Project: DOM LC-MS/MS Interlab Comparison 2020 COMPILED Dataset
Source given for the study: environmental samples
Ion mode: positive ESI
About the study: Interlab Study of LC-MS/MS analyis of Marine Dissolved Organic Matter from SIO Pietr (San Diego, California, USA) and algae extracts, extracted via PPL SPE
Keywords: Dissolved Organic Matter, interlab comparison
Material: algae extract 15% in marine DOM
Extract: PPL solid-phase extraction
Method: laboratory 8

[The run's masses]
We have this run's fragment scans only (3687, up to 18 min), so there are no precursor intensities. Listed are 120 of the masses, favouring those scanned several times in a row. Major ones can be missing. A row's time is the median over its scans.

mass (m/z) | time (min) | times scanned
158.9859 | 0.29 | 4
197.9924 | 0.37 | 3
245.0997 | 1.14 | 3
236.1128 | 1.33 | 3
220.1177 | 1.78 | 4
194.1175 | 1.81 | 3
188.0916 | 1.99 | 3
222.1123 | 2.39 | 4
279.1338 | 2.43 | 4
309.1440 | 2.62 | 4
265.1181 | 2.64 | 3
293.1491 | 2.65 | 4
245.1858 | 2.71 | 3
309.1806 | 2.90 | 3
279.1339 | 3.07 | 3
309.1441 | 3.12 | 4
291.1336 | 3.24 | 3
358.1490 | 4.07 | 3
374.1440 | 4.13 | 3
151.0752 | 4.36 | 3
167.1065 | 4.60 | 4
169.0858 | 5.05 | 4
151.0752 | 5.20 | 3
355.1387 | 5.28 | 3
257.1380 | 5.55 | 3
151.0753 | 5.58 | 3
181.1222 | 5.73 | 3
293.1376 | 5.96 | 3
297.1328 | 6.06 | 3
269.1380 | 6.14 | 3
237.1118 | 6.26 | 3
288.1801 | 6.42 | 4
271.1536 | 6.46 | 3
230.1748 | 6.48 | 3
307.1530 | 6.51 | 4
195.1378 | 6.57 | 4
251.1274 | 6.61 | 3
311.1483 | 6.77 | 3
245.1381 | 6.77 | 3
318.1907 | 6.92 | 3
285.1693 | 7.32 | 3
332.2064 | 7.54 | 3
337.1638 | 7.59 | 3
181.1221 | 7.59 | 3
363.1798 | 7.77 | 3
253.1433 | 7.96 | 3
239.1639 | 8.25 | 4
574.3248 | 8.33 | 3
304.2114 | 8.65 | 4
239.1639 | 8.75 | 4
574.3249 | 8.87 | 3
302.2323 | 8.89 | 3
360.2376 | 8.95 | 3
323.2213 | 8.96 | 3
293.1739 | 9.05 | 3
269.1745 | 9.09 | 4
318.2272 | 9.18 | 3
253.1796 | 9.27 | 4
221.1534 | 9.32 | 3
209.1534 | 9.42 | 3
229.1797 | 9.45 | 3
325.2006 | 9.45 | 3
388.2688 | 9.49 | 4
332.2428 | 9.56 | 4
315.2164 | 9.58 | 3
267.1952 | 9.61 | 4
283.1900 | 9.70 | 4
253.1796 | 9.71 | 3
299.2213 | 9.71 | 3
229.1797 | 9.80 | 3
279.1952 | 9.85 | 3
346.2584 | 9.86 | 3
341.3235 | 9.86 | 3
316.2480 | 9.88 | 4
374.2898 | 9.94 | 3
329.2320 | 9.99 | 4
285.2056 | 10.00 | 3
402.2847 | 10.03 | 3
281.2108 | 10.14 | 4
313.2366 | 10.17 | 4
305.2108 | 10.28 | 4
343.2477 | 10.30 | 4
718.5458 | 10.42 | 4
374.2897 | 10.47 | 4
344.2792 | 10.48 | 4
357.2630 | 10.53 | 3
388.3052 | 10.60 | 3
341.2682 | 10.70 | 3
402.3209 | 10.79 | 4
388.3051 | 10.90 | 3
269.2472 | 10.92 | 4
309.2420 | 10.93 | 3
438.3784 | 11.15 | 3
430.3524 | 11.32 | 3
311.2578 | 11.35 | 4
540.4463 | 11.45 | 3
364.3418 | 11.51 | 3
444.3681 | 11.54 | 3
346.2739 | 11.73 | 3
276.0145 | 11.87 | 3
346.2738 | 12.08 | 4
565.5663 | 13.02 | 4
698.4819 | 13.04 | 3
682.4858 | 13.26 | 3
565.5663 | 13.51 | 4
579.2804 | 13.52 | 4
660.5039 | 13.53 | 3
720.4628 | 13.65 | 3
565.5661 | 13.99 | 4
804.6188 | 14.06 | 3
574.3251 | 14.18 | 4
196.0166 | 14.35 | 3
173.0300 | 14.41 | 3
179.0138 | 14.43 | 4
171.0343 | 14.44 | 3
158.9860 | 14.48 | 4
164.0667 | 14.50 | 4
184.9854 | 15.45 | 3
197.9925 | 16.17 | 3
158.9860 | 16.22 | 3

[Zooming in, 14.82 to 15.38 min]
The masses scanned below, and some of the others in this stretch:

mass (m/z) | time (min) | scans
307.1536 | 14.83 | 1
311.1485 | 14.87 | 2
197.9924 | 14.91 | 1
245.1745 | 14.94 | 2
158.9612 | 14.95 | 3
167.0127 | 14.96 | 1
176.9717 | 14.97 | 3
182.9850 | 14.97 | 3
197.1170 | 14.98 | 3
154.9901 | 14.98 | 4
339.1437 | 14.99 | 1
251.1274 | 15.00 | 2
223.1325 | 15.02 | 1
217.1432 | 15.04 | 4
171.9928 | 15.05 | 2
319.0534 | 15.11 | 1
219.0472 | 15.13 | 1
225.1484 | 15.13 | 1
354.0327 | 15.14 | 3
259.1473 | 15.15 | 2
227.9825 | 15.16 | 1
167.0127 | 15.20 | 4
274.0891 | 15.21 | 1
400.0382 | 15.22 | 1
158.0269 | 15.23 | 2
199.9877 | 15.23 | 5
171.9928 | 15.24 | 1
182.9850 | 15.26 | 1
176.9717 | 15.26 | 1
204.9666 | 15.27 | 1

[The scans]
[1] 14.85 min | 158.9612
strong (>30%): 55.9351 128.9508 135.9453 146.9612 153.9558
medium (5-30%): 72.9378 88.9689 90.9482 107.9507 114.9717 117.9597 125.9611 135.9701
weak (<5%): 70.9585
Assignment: Likely inorganic or metal-containing ion.

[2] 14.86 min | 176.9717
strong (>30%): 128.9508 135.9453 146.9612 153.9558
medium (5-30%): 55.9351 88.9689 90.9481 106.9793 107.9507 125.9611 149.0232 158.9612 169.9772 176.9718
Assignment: Likely inorganic or metal-containing ion.

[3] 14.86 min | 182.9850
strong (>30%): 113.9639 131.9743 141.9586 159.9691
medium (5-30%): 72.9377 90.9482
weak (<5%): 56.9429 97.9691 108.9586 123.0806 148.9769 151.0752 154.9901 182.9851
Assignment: Likely inorganic or metal-containing ion.

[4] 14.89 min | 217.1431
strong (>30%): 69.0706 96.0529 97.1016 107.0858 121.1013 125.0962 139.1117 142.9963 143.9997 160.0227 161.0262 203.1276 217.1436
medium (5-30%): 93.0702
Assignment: Likely Undecanedioic acid, O=C(O)CCCCCCCCCC(=O)O or a close isomer (C11H20O4, [M+H]+).
Ranked candidates for C11H20O4 [M+H]+: Undecanedioic acid, O=C(O)CCCCCCCCCC(=O)O: 28%; 10-Methoxy-10-oxodecanoic acid, COC(=O)CCCCCCCCC(=O)O: 26%; none of these: 46%
Peak assignments: 69.0706 C5H9+; 93.0702 C7H9+; 97.1016 C7H13+; 107.0858 C8H11+; 121.1013 C9H13+; 125.0962 C8H13O+ (loss of C3H8O3); 139.1117 C9H15O+ (loss of C2H6O3); 203.1276 C10H19O4+ (loss of CH2); 217.1436 precursor

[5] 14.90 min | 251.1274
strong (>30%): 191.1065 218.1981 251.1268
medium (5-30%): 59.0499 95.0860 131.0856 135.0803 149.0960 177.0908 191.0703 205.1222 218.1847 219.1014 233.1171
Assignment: C14H19O4+; most likely C14H18O4 as [M+H]+. No structure assigned.
Ranked candidates for C14H18O4 [M+H]+: Trolox, Cc1c(C)c2c(c(C)c1O)CCC(C)(C(=O)O)O2: 44%; none of these: 56%
Peak assignments: 59.0499 C3H7O+; 95.0860 C7H11+; 131.0856 C10H11+; 135.0803 C9H11O+; 149.0960 C10H13O+; 177.0908 C11H13O2+ (loss of C3H6O2); 191.0703 C11H11O3+ (loss of C3H8O); 191.1065 C12H15O2+ (loss of C2H4O2); 205.1222 C13H17O2+ (loss of CH2O2); 219.1014 C13H15O3+ (loss of CH4O); 233.1171 C14H17O3+ (loss of H2O); 251.1268 precursor

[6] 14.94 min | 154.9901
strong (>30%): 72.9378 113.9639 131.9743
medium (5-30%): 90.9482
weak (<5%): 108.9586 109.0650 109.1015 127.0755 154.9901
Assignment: Likely inorganic or metal-containing ion.

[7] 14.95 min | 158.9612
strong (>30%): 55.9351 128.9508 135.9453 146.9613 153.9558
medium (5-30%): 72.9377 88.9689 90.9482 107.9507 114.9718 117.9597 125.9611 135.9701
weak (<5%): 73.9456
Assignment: Likely inorganic or metal-containing ion.

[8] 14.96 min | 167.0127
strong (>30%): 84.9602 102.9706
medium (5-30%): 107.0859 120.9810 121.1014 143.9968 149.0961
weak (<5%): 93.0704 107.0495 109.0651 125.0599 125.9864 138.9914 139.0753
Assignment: Likely inorganic or metal-containing ion.

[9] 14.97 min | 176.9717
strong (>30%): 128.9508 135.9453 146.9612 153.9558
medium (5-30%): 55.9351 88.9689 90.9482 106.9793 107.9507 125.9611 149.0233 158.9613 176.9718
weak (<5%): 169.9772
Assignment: Likely inorganic or metal-containing ion.

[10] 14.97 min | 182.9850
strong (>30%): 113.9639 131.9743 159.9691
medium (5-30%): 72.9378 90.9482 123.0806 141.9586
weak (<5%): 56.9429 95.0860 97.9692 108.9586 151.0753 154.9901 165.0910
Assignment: Likely inorganic or metal-containing ion.

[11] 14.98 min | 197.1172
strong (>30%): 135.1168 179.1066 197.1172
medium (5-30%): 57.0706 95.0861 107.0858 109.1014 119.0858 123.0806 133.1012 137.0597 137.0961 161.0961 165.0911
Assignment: [M+H]+ of C11H16O3, probably Loliolide, CC1(C)CC(O)CC2(C)OC(=O)C=C12. Likely class: Benzofurans.
Ranked candidates for C11H16O3 [M+H]+: Loliolide, CC1(C)CC(O)CC2(C)OC(=O)C=C12: 81%; none of these: 19%
Peak assignments: 57.0706 C4H9+; 95.0861 C7H11+; 107.0858 C8H11+ (loss of C3H6O3); 109.1014 C8H13+ (loss of C3H4O3); 119.0858 C9H11+ (loss of C2H6O3); 123.0806 C8H11O+ (loss of C3H6O2); 133.1012 C10H13+ (loss of CH2O2 + H2O); 135.1168 C10H15+ (loss of CH2O3); 137.0597 C8H9O2+ (loss of C3H8O); 137.0961 C9H13O+ (loss of C2H4O2); 161.0961 C11H13O+ (loss of 2 H2O); 165.0911 C10H13O2+ (loss of CH4O); 179.1066 C11H15O2+ (loss of H2O); 197.1172 precursor

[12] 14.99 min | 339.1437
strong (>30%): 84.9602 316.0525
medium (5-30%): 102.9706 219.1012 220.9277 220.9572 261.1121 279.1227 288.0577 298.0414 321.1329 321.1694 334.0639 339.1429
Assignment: Mass differences fit H2O to 321.1329, C2H4O2 to 279.1227.

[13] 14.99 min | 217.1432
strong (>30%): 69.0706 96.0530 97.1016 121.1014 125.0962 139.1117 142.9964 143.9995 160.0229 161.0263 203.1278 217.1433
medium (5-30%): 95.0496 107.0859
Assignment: Likely Undecanedioic acid, O=C(O)CCCCCCCCCC(=O)O or a close isomer (C11H20O4, [M+H]+).
Ranked candidates for C11H20O4 [M+H]+: Undecanedioic acid, O=C(O)CCCCCCCCCC(=O)O: 28%; 10-Methoxy-10-oxodecanoic acid, COC(=O)CCCCCCCCC(=O)O: 26%; none of these: 46%
Peak assignments: 69.0706 C5H9+; 95.0496 C6H7O+; 97.1016 C7H13+; 107.0859 C8H11+; 121.1014 C9H13+; 125.0962 C8H13O+ (loss of C3H8O3); 139.1117 C9H15O+ (loss of C2H6O3); 203.1278 C10H19O4+ (loss of CH2); 217.1433 precursor

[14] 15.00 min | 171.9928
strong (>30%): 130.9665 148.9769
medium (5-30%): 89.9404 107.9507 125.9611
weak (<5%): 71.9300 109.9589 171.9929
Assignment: Likely inorganic or metal-containing ion.

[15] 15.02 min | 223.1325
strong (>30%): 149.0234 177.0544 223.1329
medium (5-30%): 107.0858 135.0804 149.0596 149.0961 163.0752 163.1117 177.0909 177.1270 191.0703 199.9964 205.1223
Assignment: C13H19O3+; most likely C13H18O3 as [M+H]+. No structure assigned.
Peak assignments: 107.0858 C8H11+; 135.0804 C9H11O+ (loss of C4H8O2); 149.0596 C9H9O2+ (loss of C4H10O); 149.0961 C10H13O+ (loss of C3H6O2); 163.0752 C10H11O2+ (loss of C3H8O); 163.1117 C11H15O+ (loss of C2H4O2); 177.0909 C11H13O2+ (loss of C2H6O); 177.1270 C12H17O+ (loss of CH2O2); 205.1223 C13H17O2+ (loss of H2O); 223.1329 precursor

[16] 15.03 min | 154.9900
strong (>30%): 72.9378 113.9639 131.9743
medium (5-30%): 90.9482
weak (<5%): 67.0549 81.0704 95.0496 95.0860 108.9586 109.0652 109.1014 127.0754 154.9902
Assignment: Likely inorganic or metal-containing ion.

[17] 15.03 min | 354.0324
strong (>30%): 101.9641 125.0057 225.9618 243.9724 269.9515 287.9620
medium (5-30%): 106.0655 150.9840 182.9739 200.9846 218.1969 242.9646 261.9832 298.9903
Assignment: Likely inorganic or metal-containing ion.

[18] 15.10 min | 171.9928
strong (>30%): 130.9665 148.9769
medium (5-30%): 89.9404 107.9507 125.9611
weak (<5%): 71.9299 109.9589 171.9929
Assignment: Likely inorganic or metal-containing ion.

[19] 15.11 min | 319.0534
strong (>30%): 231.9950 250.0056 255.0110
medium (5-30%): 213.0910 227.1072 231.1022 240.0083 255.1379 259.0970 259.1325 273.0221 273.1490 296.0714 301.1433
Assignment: No confident match or formula.

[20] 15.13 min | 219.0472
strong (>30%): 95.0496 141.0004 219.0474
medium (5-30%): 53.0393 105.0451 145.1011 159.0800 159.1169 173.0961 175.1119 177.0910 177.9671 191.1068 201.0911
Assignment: Tentatively Diphenylsulfone, O=S(=O)(c1ccccc1)c1ccccc1 (C12H10O2S, [M+H]+). Likely class: Benzene and substituted derivatives.
Ranked candidates for C12H10O2S [M+H]+: Diphenylsulfone, O=S(=O)(c1ccccc1)c1ccccc1: 64%; none of these: 36%
Peak assignments: 53.0393 C4H5+; 95.0496 C6H7O+; 141.0004 C6H5O2S+ (loss of C6H6); 159.0800 C11H11O+ (loss of COS); 219.0474 precursor

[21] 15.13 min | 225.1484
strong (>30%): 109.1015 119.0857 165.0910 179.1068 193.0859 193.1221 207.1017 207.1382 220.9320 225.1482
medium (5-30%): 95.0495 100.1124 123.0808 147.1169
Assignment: C13H21O3+; most likely C13H20O3 as [M+H]+. No structure assigned.
Peak assignments: 95.0495 C6H7O+; 109.1015 C8H13+; 119.0857 C9H11+; 123.0808 C8H11O+; 147.1169 C11H15+ (loss of C2H6O3); 165.0910 C10H13O2+ (loss of C3H8O); 179.1068 C11H15O2+ (loss of C2H6O); 193.1221 C12H17O2+ (loss of CH4O); 207.1382 C13H19O2+ (loss of H2O); 225.1482 precursor

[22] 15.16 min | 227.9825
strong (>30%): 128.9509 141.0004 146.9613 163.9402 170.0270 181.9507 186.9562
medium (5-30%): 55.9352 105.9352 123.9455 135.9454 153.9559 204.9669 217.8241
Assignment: Likely inorganic or metal-containing ion.

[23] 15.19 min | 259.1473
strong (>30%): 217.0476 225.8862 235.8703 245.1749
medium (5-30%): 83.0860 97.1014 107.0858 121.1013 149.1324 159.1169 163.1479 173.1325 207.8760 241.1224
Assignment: Small ions: 159.1169 C12H15+, 149.1324 C11H17+, 121.1013 C9H13+, 107.0858 C8H11+, 97.1014 C7H13+, 83.0860 C6H11+.

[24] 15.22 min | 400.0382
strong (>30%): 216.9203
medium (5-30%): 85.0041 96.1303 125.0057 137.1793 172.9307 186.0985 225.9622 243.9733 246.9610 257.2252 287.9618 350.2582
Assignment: Likely inorganic or metal-containing ion. A better scan would help confirm this.

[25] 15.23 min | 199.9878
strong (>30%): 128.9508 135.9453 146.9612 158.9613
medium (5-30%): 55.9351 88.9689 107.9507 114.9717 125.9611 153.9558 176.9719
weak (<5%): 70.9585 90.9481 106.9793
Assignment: Likely inorganic or metal-containing ion.

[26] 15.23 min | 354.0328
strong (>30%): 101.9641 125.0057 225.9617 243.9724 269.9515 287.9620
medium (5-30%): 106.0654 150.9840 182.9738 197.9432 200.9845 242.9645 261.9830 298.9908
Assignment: Likely inorganic or metal-containing ion.

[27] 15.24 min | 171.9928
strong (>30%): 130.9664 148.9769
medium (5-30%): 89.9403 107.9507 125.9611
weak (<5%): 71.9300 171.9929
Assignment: Likely inorganic or metal-containing ion.

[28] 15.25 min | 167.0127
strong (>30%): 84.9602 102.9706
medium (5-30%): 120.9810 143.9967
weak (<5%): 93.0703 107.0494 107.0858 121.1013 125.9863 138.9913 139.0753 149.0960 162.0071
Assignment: Likely inorganic or metal-containing ion.

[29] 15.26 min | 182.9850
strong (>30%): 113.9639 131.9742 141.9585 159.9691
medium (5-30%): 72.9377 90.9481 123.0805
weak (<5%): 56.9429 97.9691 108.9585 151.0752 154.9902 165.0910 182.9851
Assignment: Likely inorganic or metal-containing ion.

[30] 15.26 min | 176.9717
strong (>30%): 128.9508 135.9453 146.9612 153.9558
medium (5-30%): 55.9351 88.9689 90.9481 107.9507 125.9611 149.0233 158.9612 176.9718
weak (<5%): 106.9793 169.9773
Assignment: Likely inorganic or metal-containing ion.

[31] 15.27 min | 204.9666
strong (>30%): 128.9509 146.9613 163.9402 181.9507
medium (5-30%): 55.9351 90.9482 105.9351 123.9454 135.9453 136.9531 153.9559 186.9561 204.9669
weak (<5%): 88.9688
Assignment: Likely inorganic or metal-containing ion.

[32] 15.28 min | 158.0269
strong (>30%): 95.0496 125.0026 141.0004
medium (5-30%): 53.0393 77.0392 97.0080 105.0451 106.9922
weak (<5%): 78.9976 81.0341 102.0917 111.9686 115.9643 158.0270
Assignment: The ion is C6H8NO2S+. Likely class: Benzene and substituted derivatives.
Peak assignments: 53.0393 C4H5+; 77.0392 C6H5+ (loss of H3NO2S); 95.0496 C6H7O+ (loss of HNOS); 141.0004 C6H5O2S+ (loss of NH3); 158.0270 precursor

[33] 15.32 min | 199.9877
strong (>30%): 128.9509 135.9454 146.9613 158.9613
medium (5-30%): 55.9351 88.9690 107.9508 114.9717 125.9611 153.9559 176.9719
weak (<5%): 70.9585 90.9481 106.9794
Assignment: Likely inorganic or metal-containing ion.

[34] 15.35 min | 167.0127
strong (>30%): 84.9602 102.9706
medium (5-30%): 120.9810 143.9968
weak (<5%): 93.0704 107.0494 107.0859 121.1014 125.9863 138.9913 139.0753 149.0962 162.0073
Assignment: Likely inorganic or metal-containing ion.

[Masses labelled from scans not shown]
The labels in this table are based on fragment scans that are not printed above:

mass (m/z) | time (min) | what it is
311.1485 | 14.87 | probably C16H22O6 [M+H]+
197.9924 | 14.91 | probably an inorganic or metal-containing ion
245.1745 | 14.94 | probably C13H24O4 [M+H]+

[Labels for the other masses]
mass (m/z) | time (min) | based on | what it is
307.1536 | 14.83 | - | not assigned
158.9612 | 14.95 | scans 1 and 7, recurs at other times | probably an inorganic or metal-containing ion (perhaps background, or a peak's tail)
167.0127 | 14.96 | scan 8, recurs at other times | probably an inorganic or metal-containing ion (perhaps background, or a peak's tail)
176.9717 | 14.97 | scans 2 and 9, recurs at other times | probably an inorganic or metal-containing ion (perhaps background, or a peak's tail)
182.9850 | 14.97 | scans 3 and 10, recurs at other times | probably an inorganic or metal-containing ion (perhaps background, or a peak's tail)
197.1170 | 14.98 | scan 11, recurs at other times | likely Loliolide, C11H16O3 [M+H]+ (perhaps background, or a peak's tail)
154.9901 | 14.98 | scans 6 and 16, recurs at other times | probably an inorganic or metal-containing ion (perhaps background, or a peak's tail)
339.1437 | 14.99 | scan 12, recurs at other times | not assigned (perhaps background, or a peak's tail)
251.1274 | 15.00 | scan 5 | probably C14H18O4 [M+H]+
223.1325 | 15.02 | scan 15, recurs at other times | probably C13H18O3 [M+H]+ (perhaps background, or a peak's tail)
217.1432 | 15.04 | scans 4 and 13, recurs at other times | likely Undecanedioic acid or an isomer, C11H20O4 [M+H]+ (perhaps background, or a peak's tail)
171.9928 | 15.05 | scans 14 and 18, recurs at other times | probably an inorganic or metal-containing ion (perhaps background, or a peak's tail)
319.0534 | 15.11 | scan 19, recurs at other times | not assigned (perhaps background, or a peak's tail)
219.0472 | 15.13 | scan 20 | tentatively Diphenylsulfone, C12H10O2S [M+H]+, usually a lab contaminant
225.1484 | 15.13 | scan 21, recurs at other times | probably C13H20O3 [M+H]+ (perhaps background, or a peak's tail)
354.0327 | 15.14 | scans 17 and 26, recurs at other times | probably an inorganic or metal-containing ion (perhaps background, or a peak's tail)
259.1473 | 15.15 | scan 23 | not assigned
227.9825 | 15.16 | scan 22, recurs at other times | probably an inorganic or metal-containing ion (perhaps background, or a peak's tail)
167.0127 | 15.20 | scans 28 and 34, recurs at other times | probably an inorganic or metal-containing ion (perhaps background, or a peak's tail)
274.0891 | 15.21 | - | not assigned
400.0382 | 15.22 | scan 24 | probably an inorganic or metal-containing ion
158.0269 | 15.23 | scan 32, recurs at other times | C6H8NO2S+ (perhaps background, or a peak's tail)
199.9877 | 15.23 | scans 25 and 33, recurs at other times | probably an inorganic or metal-containing ion (perhaps background, or a peak's tail)
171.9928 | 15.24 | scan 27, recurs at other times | probably an inorganic or metal-containing ion (perhaps background, or a peak's tail)
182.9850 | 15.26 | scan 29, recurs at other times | probably an inorganic or metal-containing ion (perhaps background, or a peak's tail)
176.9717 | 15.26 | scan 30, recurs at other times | probably an inorganic or metal-containing ion (perhaps background, or a peak's tail)
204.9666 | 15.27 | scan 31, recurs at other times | probably an inorganic or metal-containing ion (perhaps background, or a peak's tail)